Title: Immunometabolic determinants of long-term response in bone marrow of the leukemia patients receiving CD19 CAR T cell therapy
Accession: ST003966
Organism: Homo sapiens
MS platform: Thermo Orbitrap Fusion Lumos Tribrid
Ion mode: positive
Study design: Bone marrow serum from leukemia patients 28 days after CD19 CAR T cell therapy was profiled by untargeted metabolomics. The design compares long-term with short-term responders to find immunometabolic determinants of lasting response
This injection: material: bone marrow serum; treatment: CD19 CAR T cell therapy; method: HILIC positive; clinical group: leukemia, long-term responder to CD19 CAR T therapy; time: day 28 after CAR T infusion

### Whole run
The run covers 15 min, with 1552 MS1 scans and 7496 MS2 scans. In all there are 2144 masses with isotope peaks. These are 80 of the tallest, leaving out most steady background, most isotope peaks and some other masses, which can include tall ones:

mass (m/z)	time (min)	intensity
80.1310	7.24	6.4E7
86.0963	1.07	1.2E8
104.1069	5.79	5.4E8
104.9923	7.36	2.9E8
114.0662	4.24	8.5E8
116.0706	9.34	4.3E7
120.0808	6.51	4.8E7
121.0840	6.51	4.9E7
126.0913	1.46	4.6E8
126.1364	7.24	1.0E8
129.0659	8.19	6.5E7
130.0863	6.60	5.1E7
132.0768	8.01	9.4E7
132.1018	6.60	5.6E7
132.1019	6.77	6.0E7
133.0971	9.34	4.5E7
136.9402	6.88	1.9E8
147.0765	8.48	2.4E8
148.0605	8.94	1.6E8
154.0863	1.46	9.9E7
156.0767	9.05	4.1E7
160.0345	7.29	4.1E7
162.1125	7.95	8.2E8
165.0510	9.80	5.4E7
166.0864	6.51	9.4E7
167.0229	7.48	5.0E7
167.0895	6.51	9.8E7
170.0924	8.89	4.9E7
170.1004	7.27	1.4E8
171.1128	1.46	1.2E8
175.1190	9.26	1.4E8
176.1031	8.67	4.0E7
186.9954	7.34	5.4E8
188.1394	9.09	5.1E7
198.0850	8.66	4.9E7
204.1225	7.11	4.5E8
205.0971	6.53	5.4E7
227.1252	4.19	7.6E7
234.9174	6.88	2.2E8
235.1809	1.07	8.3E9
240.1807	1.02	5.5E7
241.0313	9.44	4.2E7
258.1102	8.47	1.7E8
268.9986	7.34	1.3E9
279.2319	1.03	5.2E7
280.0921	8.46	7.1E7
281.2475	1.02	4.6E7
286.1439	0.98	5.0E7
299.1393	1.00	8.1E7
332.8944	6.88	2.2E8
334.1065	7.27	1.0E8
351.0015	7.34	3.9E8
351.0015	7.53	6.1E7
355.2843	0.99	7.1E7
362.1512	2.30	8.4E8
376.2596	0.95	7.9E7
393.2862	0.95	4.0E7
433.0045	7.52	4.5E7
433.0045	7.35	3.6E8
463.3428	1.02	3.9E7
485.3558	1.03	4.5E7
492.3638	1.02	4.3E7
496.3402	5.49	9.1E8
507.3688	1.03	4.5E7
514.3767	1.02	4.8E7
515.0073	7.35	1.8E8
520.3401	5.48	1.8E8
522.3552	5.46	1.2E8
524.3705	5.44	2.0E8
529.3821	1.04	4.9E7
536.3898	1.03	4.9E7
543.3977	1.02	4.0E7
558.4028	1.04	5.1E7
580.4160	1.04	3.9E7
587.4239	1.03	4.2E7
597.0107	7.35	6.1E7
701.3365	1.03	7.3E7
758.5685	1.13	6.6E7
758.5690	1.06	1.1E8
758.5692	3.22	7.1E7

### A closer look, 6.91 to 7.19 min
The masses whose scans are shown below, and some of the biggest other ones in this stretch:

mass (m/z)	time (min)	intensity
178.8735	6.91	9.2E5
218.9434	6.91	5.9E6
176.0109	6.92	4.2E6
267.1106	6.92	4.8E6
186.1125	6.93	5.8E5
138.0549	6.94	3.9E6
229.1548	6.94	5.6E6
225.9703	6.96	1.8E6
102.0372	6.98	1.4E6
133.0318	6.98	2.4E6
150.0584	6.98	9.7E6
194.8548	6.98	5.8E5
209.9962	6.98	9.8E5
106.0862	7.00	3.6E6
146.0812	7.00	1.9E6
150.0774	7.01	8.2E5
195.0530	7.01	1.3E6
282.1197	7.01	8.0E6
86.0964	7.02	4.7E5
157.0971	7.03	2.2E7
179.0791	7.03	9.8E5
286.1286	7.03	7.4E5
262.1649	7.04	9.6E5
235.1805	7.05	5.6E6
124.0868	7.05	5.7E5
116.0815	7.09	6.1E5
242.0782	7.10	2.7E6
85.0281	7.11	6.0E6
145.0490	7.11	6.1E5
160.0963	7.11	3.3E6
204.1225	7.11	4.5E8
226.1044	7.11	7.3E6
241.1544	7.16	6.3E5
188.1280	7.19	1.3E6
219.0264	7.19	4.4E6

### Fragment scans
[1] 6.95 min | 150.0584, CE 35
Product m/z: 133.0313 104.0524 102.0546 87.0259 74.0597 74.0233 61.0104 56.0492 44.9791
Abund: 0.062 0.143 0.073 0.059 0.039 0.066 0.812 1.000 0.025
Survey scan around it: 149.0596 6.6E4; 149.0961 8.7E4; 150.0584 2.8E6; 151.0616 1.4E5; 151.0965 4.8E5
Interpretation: Level 2: Methionine | C5H11NO2S | [M+H]+ | CSCCC(N)C(=O)O. Class: Organic acids and derivatives / Carboxylic acids and derivatives.
Assigned peaks:
- m/z 44.9791 CHS+
- m/z 56.0492 C3H6N+
- m/z 61.0104 C2H5S+
- m/z 74.0233 C2H4NO2+
- m/z 87.0259 C4H7S+
- m/z 102.0546 C4H8NO2+
- m/z 104.0524 C4H10NS+
- m/z 133.0313 C5H9O2S+

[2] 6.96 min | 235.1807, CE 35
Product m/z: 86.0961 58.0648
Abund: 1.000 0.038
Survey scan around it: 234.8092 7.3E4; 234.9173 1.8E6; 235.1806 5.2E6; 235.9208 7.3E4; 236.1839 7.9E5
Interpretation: Ion C14H23N2O+, likely [M+H]+ of C14H22N2O; structure open. Estimated probability 0.99.
Assigned peaks:
- m/z 86.0961 C5H12N+

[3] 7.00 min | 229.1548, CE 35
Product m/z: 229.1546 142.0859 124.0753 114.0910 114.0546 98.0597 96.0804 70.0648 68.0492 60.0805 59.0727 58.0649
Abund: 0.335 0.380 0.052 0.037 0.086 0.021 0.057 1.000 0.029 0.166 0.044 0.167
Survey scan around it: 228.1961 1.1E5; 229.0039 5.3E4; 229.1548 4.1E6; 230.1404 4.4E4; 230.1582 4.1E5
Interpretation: Ion formula C11H21N2O3+; adduct and structure open. Estimated probability 0.99. Class: Carboxylic acids and derivatives.
Assigned peaks:
- m/z 58.0649 C3H8N+
- m/z 60.0805 C3H10N+
- m/z 70.0648 C4H8N+
- m/z 96.0804 C6H10N+
- m/z 114.0546 C5H8NO2+
- m/z 124.0753 C7H10NO+
- m/z 142.0859 C7H12NO2+
- m/z 229.1546 C11H21N2O3+ (precursor)

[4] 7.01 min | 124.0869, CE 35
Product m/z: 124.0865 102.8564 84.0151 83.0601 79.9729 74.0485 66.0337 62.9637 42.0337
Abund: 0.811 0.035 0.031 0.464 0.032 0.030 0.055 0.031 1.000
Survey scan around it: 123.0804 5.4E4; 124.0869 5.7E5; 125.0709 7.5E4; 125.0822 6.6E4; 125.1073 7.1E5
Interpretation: Ion formula C6H10N3+; adduct and structure open. Estimated probability 0.98.
Assigned peaks:
- m/z 42.0337 C2H4N+
- m/z 66.0337 C4H4N+
- m/z 83.0601 C4H7N2+
- m/z 124.0865 C6H10N3+ (precursor)

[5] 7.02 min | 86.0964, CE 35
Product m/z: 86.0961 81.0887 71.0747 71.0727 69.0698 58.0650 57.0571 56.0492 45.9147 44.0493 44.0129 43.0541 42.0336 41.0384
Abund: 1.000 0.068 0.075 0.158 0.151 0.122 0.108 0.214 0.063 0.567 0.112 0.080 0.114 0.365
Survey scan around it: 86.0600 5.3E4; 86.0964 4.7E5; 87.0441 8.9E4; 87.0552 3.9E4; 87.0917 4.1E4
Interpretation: Ion formula C5H12N+; adduct and structure open. Possibly formed in the source. Estimated probability 1.00.
Assigned peaks:
- m/z 41.0384 C3H5+
- m/z 42.0336 C2H4N+
- m/z 43.0541 C3H7+
- m/z 44.0493 C2H6N+
- m/z 56.0492 C3H6N+
- m/z 58.0650 C3H8N+
- m/z 69.0698 C5H9+
- m/z 86.0961 C5H12N+ (precursor)

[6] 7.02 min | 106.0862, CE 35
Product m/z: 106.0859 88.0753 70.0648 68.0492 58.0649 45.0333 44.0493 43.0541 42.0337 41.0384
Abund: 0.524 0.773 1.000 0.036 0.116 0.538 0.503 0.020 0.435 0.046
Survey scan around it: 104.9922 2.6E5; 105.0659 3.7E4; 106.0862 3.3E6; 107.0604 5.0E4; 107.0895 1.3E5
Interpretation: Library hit: Diethanolamine; C4H11NO2; [M+H]+; OCCNCCO. Class: Organic nitrogen compounds / Organonitrogen compounds.
Assigned peaks:
- m/z 41.0384 C3H5+
- m/z 42.0337 C2H4N+
- m/z 43.0541 C3H7+
- m/z 44.0493 C2H6N+
- m/z 45.0333 C2H5O+
- m/z 70.0648 C4H8N+
- m/z 88.0753 C4H10NO+
- m/z 106.0859 C4H12NO2+ (precursor)

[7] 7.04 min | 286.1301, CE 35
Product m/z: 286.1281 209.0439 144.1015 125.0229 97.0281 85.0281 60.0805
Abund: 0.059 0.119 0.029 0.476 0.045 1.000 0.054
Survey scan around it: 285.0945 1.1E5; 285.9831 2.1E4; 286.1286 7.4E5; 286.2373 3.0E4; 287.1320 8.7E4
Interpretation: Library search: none. Formula: undetermined. By mass alone: 85.0281 C4H5O2+, 60.0805 C3H10N+.

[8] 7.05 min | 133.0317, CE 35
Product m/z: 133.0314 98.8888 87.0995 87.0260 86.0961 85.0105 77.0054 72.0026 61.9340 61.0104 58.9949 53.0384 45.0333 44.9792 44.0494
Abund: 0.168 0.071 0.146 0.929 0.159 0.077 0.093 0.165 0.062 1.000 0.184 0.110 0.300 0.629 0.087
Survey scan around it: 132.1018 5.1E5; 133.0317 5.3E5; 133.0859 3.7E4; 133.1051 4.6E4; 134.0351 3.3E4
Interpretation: Comes out with scan 1, and together they fit one molecule, C5H11NO2S, as [M+H]+ there and [M+H-NH3]+ here. So this ion is probably C5H9O2S+.
Assigned peaks:
- m/z 44.9792 CHS+
- m/z 45.0333 C2H5O+
- m/z 53.0384 C4H5+
- m/z 58.9949 C2H3S+
- m/z 61.0104 C2H5S+
- m/z 77.0054 C2H5OS+
- m/z 85.0105 C4H5S+
- m/z 87.0260 C4H7S+
- m/z 133.0314 C5H9O2S+ (precursor)

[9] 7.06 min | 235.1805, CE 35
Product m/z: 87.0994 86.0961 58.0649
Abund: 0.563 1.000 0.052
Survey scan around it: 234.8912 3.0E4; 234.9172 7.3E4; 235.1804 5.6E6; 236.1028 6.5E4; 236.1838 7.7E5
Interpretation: Ion C14H23N2O+, likely [M+H]+ of C14H22N2O; structure open. Estimated probability 0.99. Class: Benzene and substituted derivatives.
Assigned peaks:
- m/z 58.0649 C3H8N+
- m/z 86.0961 C5H12N+

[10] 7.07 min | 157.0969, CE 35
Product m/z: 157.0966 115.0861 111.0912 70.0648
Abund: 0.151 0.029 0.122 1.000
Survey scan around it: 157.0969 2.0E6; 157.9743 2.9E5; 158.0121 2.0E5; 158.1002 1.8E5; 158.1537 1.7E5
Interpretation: Ion C7H13N2O2+, likely [M+H]+ of C7H12N2O2; structure open. Estimated probability 0.90. Class: Carboxylic acids and derivatives.
Candidates for C7H12N2O2 [M+H]+, with the chance of each:
- 0.16 4-Homoectoine, CC1=NCCCC(C(=O)O)N1
- 0.84 not listed
Assigned peaks:
- m/z 70.0648 C4H8N+
- m/z 111.0912 C6H11N2+
- m/z 157.0966 C7H13N2O2+ (precursor)

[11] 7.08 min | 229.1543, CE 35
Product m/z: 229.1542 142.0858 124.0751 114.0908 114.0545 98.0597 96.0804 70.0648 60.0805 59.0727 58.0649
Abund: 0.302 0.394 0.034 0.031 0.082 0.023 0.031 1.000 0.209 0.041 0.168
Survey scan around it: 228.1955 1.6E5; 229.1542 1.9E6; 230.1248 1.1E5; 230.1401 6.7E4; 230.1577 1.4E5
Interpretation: Ion formula C11H21N2O3+; adduct and structure open. Estimated probability 0.99. Class: Carboxylic acids and derivatives.
Assigned peaks:
- m/z 58.0649 C3H8N+
- m/z 60.0805 C3H10N+
- m/z 70.0648 C4H8N+
- m/z 114.0545 C5H8NO2+
- m/z 142.0858 C7H12NO2+
- m/z 229.1542 C11H21N2O3+ (precursor)

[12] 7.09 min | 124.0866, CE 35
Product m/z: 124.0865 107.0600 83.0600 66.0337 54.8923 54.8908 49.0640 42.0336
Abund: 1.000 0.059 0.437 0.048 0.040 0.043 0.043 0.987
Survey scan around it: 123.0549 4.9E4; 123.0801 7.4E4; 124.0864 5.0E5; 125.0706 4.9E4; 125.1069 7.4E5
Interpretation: Ion formula C6H10N3+; adduct and structure open. Estimated probability 0.98.
Assigned peaks:
- m/z 42.0336 C2H4N+
- m/z 66.0337 C4H4N+
- m/z 83.0600 C4H7N2+
- m/z 107.0600 C6H7N2+
- m/z 124.0865 C6H10N3+ (precursor)

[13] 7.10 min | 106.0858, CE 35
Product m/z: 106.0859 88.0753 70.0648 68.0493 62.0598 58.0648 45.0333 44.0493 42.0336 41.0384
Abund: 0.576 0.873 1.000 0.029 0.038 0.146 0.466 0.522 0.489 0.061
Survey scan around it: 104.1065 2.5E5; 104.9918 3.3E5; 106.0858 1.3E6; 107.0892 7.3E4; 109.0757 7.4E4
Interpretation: [M+H]+ of Diethanolamine (C4H11NO2); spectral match. C(CO)NCCO No standard was run, so an isomer is possible. Compound class: Organic nitrogen compounds / Organonitrogen compounds.
Assigned peaks:
- m/z 41.0384 C3H5+
- m/z 42.0336 C2H4N+
- m/z 44.0493 C2H6N+
- m/z 45.0333 C2H5O+
- m/z 62.0598 C2H8NO+
- m/z 70.0648 C4H8N+
- m/z 88.0753 C4H10NO+
- m/z 106.0859 C4H12NO2+ (precursor)

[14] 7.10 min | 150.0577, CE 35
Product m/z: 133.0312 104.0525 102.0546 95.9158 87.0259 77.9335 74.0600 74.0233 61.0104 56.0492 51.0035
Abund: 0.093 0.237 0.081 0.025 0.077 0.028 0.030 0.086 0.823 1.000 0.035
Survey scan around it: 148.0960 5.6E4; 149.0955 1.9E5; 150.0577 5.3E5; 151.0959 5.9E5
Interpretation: [M+H]+ of Methionine (C5H11NO2S); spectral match. C(CSC)C(N)C(=O)O A positional isomer or stereoisomer could give the same spectrum. Class: Carboxylic acids and derivatives.
Assigned peaks:
- m/z 56.0492 C3H6N+
- m/z 61.0104 C2H5S+
- m/z 74.0233 C2H4NO2+
- m/z 74.0600 C3H8NO+
- m/z 87.0259 C4H7S+
- m/z 102.0546 C4H8NO2+
- m/z 104.0525 C4H10NS+
- m/z 133.0312 C5H9O2S+

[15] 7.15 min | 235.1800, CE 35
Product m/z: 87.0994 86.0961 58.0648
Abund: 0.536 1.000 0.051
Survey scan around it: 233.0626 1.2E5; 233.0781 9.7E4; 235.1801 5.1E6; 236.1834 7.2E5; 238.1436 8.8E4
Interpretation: Ion C14H23N2O+, likely [M+H]+ of C14H22N2O; structure open. Estimated probability 0.99. Class: Benzene and substituted derivatives.
Assigned peaks:
- m/z 58.0648 C3H8N+
- m/z 86.0961 C5H12N+

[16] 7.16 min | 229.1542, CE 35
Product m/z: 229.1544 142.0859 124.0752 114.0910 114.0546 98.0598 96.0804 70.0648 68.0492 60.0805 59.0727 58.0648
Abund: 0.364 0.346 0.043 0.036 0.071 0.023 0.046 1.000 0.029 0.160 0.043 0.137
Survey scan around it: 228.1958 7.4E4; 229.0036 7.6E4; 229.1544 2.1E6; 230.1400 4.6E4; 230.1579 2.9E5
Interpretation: Ion formula C11H21N2O3+; adduct and structure open. Estimated probability 0.99. Class: Carboxylic acids and derivatives.
Assigned peaks:
- m/z 58.0648 C3H8N+
- m/z 60.0805 C3H10N+
- m/z 70.0648 C4H8N+
- m/z 96.0804 C6H10N+
- m/z 114.0546 C5H8NO2+
- m/z 124.0752 C7H10NO+
- m/z 142.0859 C7H12NO2+
- m/z 229.1544 C11H21N2O3+ (precursor)

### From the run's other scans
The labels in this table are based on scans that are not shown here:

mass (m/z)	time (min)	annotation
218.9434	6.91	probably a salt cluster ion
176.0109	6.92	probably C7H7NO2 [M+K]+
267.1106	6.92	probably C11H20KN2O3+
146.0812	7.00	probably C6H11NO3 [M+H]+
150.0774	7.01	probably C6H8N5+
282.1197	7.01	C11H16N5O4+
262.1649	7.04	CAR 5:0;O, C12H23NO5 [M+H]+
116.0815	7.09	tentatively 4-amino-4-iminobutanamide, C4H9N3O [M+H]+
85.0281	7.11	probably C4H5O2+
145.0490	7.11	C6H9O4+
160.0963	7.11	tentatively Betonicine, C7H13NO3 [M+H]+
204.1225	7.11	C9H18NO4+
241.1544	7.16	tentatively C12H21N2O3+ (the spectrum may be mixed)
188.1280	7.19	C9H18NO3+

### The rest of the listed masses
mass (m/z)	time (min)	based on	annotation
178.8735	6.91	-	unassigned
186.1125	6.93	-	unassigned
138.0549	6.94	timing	probably [M+H]+ of the molecule that gives 176.0109 (C7H7NO2)
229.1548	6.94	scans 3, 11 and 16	C11H21N2O3+
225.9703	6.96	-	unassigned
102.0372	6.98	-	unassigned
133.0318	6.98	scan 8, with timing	probably [M+H-NH3]+ of the molecule that gives 150.0584 (putatively Methionine)
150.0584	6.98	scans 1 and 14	putatively Methionine, C5H11NO2S [M+H]+
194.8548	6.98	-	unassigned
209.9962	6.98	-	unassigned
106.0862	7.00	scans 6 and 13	putatively Diethanolamine, C4H11NO2 [M+H]+, usually a lab contaminant
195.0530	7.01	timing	probably [M+K]+ of the molecule that gives 157.0971 (C7H12N2O2)
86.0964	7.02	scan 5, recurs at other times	C5H12N+ (perhaps background, or a peak's tail)
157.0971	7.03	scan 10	probably C7H12N2O2 [M+H]+
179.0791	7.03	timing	probably [M+Na]+ of the molecule that gives 157.0971 (C7H12N2O2)
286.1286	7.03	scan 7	unassigned
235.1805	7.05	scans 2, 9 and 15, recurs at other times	probably C14H22N2O [M+H]+ (perhaps background, or a peak's tail)
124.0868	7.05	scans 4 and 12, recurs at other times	C6H10N3+ (perhaps background, or a peak's tail)
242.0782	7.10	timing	probably [M+K]+ of the molecule that gives 204.1225 (C9H17NO4)
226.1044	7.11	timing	probably [M+Na]+ of the molecule that gives 204.1225 (C9H17NO4)
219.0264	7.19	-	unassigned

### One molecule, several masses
- At 6.92 min, 2 masses probably come from one molecule, C7H7NO2: 176.0109 [M+K]+ and 138.0549 [M+H]+.
- At 6.98 min, 2 masses probably come from one molecule, putatively Methionine (C5H11NO2S): 150.0584 [M+H]+ and 133.0318 [M+H-NH3]+.
- At 7.03 min, 3 masses probably come from one molecule, C7H12N2O2: 157.0971 [M+H]+, 179.0791 [M+Na]+ and 195.0530 [M+K]+.
- At 7.11 min, 3 masses probably come from one molecule, C9H17NO4: 204.1225 [M+H]+, 226.1044 [M+Na]+ and 242.0782 [M+K]+.